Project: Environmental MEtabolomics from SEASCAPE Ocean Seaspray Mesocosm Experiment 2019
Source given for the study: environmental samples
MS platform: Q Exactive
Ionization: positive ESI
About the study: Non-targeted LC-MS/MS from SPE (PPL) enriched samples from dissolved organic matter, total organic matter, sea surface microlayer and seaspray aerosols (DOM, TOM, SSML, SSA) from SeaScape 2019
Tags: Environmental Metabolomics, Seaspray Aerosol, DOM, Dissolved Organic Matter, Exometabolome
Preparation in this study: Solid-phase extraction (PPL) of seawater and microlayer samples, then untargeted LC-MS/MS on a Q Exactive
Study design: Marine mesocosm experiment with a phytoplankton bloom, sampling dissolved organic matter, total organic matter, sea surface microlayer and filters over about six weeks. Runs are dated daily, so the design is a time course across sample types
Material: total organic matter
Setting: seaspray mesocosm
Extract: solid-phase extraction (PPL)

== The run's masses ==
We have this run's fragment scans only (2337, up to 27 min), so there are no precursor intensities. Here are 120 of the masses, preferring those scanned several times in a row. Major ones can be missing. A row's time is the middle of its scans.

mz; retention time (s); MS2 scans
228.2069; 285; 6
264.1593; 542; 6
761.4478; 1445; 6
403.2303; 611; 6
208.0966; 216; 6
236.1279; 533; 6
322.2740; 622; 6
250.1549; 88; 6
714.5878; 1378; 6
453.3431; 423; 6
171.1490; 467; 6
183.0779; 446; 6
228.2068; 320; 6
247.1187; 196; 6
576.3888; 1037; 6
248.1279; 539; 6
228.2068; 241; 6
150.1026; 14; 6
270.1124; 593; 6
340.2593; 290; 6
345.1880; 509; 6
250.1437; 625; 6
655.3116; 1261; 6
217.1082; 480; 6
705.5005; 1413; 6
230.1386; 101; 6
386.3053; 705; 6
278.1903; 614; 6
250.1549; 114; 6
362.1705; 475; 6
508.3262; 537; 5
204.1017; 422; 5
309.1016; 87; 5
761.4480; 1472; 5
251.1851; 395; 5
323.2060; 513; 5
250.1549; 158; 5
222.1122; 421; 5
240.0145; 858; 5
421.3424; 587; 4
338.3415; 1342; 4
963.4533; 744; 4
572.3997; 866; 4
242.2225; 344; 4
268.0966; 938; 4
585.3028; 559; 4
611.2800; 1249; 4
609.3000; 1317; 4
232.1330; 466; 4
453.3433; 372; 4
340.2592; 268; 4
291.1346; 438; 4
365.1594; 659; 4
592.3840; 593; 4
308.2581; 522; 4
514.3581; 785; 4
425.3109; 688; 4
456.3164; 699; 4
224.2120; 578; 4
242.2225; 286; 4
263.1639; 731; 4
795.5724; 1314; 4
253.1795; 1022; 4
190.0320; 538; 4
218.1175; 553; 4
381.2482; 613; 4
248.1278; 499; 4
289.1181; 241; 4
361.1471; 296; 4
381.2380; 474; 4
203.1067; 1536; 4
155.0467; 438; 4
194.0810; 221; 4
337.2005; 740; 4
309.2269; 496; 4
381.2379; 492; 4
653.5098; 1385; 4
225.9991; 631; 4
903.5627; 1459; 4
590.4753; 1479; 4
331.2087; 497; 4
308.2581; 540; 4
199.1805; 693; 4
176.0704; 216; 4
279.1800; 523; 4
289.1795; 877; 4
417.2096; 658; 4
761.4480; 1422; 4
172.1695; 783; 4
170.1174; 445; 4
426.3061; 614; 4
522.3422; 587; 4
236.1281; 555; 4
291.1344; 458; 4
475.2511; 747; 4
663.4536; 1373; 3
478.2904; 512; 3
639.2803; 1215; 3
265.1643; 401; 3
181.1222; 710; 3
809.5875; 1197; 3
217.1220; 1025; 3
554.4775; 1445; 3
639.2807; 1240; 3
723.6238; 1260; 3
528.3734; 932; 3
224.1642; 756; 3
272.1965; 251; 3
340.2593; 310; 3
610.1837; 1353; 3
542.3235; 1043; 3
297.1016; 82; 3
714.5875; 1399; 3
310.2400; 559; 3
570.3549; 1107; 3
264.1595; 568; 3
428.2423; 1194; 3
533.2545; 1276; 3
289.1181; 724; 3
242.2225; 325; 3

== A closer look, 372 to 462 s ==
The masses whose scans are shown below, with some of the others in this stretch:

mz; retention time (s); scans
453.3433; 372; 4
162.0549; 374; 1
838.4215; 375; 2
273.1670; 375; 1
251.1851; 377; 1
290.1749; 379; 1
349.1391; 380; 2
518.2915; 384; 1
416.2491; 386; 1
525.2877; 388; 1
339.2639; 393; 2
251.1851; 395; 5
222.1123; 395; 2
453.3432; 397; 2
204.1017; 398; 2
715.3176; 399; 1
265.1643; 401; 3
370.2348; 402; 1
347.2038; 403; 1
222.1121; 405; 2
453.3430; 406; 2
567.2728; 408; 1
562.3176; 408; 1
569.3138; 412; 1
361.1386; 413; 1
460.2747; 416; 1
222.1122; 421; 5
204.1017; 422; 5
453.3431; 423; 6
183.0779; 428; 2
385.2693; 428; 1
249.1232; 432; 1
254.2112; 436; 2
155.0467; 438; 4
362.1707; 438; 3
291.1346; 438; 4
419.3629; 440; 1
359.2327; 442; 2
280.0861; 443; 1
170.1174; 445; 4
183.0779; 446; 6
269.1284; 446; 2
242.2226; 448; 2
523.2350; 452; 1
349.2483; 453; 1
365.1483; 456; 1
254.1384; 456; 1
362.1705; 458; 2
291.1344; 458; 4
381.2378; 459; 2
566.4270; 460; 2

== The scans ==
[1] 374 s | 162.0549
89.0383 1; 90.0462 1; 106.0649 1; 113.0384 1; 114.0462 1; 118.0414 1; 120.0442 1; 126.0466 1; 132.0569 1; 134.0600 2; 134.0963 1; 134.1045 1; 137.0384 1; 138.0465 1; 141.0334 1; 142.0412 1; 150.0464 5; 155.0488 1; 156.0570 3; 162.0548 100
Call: Fragment formulas: 134.0600 C8H8NO+, 120.0442 C7H6NO+, 106.0649 C7H8N+, 89.0383 C7H5+. Ion formula C9H8NO2+; adduct and structure open.

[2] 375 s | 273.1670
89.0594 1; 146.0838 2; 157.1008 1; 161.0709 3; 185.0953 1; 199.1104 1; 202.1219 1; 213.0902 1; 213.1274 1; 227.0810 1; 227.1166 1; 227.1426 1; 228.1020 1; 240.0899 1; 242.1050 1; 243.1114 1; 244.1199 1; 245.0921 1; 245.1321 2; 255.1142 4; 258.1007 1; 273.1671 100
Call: Ion formula C12H26NaO5+; adduct and structure open. This ion alone may not settle the call.

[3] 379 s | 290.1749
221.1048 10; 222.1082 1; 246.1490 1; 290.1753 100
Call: Ion formula probably C17H24NO3+. Estimated probability 0.83.

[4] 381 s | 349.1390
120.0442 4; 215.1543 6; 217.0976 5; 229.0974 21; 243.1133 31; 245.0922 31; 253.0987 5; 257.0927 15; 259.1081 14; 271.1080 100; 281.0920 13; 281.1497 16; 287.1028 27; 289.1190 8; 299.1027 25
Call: Fragments: 271.1080 C15H15N2O3+, 243.1133 C14H15N2O2+. Likely formula C17H20N2O6 ([M+H]+, ion C17H21N2O6+). Estimated probability 0.96.

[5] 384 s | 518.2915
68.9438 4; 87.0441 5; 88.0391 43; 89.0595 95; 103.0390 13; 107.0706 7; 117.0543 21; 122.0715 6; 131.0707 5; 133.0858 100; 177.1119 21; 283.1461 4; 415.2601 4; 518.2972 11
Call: Fragments with one fitting formula: 133.0858 C6H13O3+, 117.0543 C5H9O3+, 103.0390 C4H7O3+, 89.0595 C4H9O2+, 88.0391 C3H6NO2+.

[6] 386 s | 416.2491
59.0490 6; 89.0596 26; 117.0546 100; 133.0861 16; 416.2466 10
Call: Assigned product ions: 117.0546 C5H9O3+, 89.0596 C4H9O2+. [M+NH4]+ of C17H34O10, probably COC(=O)COCCOCCOCCOCCOCCOCCOCCO. Estimated probability 0.70. Likely class: Carboxylic acids and derivatives.
Candidates for C17H34O10 [M+NH4]+, with the chance of each: COC(=O)COCCOCCOCCOCCOCCOCCOCCO (0.70); O=C(O)CCOCCOCCOCCOCCOCCOCCOCCO (0.04); other (0.26)

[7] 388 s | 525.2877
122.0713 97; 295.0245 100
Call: Ion formula probably C22H46NaO12+. A better scan would help confirm this.

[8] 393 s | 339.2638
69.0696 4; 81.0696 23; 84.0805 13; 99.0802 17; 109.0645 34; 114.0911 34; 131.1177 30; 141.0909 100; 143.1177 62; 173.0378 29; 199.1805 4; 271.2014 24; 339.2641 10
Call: Fragments: 143.1177 C7H15N2O+, 141.0909 C8H13O2+, 114.0911 C6H12NO+, 109.0645 C7H9O+. Likely formula C19H34N2O3 ([M+H]+, ion C19H35N2O3+). Estimated probability 0.85.

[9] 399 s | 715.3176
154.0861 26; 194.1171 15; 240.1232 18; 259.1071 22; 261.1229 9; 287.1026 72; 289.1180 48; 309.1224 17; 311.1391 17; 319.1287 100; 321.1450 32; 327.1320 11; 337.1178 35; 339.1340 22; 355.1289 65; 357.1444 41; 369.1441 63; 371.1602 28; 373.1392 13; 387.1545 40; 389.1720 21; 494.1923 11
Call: Candidate ion formulas, none certain: C35H47N4O12+ 0.13. Fragments with one fitting formula: 154.0861 C8H12NO2+.

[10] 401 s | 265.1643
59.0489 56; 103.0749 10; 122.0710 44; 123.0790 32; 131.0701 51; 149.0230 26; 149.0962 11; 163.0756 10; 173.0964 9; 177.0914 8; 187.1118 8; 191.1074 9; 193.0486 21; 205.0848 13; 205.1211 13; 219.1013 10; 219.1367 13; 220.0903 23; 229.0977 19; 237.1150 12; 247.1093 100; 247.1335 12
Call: Fragment formulas: 177.0914 C11H13O2+, 163.0756 C10H11O2+, 149.0962 C10H13O+, 131.0701 C6H11O3+, 103.0749 C5H11O2+, 59.0489 C3H7O+. Likely formula C12H24O6 ([M+H]+, ion C12H25O6+).

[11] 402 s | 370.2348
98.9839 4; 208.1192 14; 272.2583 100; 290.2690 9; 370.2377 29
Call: Candidate ion formulas, none certain: C16H37NO6P+ 0.19. Neutral losses: H3PO4 to 272.2583.

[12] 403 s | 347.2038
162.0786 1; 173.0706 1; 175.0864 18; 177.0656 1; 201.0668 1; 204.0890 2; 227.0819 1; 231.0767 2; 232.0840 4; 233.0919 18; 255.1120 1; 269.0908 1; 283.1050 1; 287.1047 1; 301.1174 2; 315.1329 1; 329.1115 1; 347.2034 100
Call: Ion formula C15H32NaO7+; adduct and structure open. This ion alone may not settle the call.

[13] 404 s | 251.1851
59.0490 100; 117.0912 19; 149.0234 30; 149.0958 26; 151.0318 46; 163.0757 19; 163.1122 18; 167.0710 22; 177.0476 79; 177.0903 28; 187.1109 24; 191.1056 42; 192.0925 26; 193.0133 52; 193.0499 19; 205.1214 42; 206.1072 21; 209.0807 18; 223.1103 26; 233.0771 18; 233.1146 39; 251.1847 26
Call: Ion formula C12H27O5+; adduct and structure open. A better scan would help confirm this.

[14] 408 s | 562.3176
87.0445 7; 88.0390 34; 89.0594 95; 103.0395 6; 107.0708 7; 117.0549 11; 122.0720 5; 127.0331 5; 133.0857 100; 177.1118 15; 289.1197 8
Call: Fragments with one fitting formula: 133.0857 C6H13O3+, 117.0549 C5H9O3+, 107.0708 C4H11O3+, 89.0594 C4H9O2+, 88.0390 C3H6NO2+.

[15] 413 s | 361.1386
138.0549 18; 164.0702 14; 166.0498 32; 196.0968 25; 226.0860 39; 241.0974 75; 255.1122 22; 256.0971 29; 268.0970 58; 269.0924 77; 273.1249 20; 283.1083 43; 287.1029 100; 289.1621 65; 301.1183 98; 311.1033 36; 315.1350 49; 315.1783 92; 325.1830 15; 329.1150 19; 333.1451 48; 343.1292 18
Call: Neutral losses: C2H4O2 to 301.1183. Fragments with one fitting formula: 138.0549 C7H8NO2+.

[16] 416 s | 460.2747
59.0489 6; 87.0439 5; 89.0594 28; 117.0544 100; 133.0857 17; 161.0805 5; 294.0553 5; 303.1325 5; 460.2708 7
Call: [M+NH4]+ of C19H38O11, probably COC(=O)COCCOCCOCCOCCOCCOCCOCCOCCO. Estimated probability 0.73. Likely class: Carboxylic acids and derivatives.
Candidates for C19H38O11 [M+NH4]+, with the chance of each: COC(=O)COCCOCCOCCOCCOCCOCCOCCOCCO (0.73); O=C(O)CCOCCOCCOCCOCCOCCOCCOCCOCCO (0.05); other (0.22)

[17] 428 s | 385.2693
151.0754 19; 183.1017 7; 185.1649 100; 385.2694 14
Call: Peaks explained: 185.1649 C10H21N2O+, 183.1017 C10H15O3+, 151.0754 C9H11O2+. Formula C20H36N2O5 ([M+H]+), rings plus double bonds: 4. No structure assigned.

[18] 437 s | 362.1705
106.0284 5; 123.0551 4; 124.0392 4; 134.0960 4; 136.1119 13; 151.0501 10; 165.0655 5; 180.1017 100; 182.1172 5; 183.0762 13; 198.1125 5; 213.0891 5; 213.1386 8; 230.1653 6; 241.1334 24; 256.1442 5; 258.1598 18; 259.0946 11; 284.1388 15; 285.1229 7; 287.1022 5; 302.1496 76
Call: Assigned product ions: 302.1496 C16H20N3O3+, 180.1017 C10H14NO2+. Ion formula probably C18H24N3O5+. Estimated probability 0.64.

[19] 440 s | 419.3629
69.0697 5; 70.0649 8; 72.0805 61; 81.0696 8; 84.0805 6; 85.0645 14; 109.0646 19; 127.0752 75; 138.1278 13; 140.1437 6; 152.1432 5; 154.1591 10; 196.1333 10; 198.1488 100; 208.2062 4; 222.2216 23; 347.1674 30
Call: Candidate ion formulas, none certain: C26H47N2O2+ 0.75. The first would be C26H46N2O2 as [M+H]+. If C26H47N2O2+: fragments: 222.2216 C15H28N+, 198.1488 C11H20NO2+, 127.0752 C7H11O2+, 109.0646 C7H9O+, 85.0645 C5H9O+, 72.0805 C4H10N+.

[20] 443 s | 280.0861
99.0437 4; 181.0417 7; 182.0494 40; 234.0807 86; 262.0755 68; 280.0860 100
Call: Peaks explained: 262.0755 C11H12N5OS+, 234.0807 C10H12N5S+, 182.0494 C6H8N5S+. Likely formula C11H13N5O2S ([M+H]+, ion C11H14N5O2S+). Estimated probability 0.99. Likely class: Imidazopyrimidines.
Candidates for C11H13N5O2S [M+H]+, with the chance of each: CSc1nc(NCC=C(C)C(=O)O)c2[nH]cnc2n1 (in silico) (0.22); other (0.78)

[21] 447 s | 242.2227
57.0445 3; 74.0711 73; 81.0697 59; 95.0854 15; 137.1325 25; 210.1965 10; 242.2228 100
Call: Fragments: 137.1325 C10H17+, 81.0697 C6H9+. Likely formula C13H27N3O ([M+H]+, ion C13H28N3O+). Estimated probability 0.78.

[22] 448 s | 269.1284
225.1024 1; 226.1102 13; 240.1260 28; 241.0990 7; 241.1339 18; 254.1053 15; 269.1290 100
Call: Assigned product ions: 241.1339 C15H17N2O+, 225.1024 C14H13N2O+. Likely formula C16H16N2O2 ([M+H]+, ion C16H17N2O2+). Estimated probability 0.84.

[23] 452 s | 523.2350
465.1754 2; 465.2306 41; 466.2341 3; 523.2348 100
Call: Ion formula probably C21H40NaO13+. Estimated probability 0.50.
Candidates for C21H40O13 [M+Na]+, with the chance of each: COC(=O)COCCOCCOCCOCCOCCOCCOCCOCCOCC(=O)O (0.46); other (0.54)

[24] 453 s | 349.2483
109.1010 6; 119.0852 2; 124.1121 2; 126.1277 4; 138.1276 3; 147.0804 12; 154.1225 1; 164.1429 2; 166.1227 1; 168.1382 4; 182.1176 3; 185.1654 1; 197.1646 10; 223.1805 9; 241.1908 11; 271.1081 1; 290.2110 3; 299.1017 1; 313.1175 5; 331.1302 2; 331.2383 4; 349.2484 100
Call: Assigned product ions: 241.1908 C13H25N2O2+, 223.1805 C13H23N2O+, 197.1646 C11H21N2O+, 168.1382 C10H18NO+, 147.0804 C10H11O+, 109.1010 C8H13+. Likely formula C20H32N2O3 ([M+H]+, ion C20H33N2O3+). Estimated probability 0.99. Likely class: Phenol ethers.

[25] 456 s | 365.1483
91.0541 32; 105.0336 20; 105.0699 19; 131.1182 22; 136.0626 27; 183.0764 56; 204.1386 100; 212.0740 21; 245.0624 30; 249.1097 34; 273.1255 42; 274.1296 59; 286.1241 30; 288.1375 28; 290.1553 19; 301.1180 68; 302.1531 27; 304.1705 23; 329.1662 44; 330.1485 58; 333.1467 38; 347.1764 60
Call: Ion formula probably C12H31O8P2+. This ion alone may not settle the call.

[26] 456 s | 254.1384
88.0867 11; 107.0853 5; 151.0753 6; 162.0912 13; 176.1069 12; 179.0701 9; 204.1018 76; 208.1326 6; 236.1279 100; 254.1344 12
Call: Assigned ions: 236.1279 C13H18NO3+, 204.1018 C12H14NO2+, 162.0912 C10H12NO+. Likely formula C13H19NO4 ([M+H]+, ion C13H20NO4+). Estimated probability 0.93.

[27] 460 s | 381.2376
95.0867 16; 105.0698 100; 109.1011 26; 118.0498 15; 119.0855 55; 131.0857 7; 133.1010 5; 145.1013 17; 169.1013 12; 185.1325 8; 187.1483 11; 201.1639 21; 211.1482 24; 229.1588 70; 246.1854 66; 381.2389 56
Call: Candidate ion formulas, none certain: C20H33N2O5+ 0.85. The first would be C20H32N2O5 as [M+H]+. If C20H33N2O5+: peaks explained: 229.1588 C16H21O+, 105.0698 C8H9+.

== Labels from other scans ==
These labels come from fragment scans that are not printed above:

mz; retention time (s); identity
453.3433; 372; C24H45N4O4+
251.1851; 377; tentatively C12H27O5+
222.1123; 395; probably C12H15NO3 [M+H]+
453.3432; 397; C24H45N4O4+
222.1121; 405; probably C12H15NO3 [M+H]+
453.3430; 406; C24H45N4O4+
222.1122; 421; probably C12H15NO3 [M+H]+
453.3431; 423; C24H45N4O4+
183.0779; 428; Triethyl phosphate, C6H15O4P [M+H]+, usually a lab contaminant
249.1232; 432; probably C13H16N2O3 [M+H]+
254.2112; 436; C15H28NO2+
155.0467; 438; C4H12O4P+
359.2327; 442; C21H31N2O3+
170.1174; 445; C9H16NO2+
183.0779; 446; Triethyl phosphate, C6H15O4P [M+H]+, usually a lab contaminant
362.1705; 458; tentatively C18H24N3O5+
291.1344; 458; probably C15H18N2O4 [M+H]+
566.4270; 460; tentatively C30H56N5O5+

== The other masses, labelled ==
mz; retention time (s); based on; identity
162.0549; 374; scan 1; probably C9H8NO2+
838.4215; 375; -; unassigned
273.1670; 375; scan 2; probably C12H26NaO5+
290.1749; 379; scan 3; tentatively C17H24NO3+
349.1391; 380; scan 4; probably C17H20N2O6 [M+H]+
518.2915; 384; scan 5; unassigned
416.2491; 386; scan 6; likely COC(=O)COCCOCCOCCOCCOCCOCCOCCO, C17H34O10 [M+NH4]+, usually a lab contaminant
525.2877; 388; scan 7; tentatively C22H46NaO12+
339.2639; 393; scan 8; probably C19H34N2O3 [M+H]+
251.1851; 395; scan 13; probably C12H27O5+
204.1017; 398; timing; probably [M+H-H2O]+ of the molecule that gives 222.1123 (C12H15NO3)
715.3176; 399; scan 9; unassigned
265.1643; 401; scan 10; probably C12H24O6 [M+H]+
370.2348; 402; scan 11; unassigned
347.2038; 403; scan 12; probably C15H32NaO7+
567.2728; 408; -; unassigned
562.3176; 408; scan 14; unassigned
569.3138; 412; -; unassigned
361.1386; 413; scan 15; unassigned
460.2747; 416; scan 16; likely COC(=O)COCCOCCOCCOCCOCCOCCOCCOCCO, C19H38O11 [M+NH4]+, usually a lab contaminant
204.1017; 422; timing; probably [M+H-H2O]+ of the molecule that gives 222.1122 (C12H15NO3)
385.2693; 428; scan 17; probably C20H36N2O5 [M+H]+
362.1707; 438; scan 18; tentatively C18H24N3O5+
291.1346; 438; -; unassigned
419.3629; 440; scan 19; unassigned
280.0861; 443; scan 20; probably C11H13N5O2S [M+H]+
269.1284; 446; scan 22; probably C16H16N2O2 [M+H]+
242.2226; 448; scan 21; probably C13H27N3O [M+H]+
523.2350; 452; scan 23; tentatively C21H40NaO13+
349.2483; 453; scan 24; probably C20H32N2O3 [M+H]+
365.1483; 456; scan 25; tentatively C12H31O8P2+
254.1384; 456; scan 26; probably C13H19NO4 [M+H]+
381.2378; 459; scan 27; unassigned

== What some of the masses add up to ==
- At 395 s, 2 masses probably come from one molecule, C12H15NO3: 222.1123 [M+H]+ and 204.1017 [M+H-H2O]+.
- At 421 s, 2 masses probably come from one molecule, C12H15NO3: 222.1122 [M+H]+ and 204.1017 [M+H-H2O]+.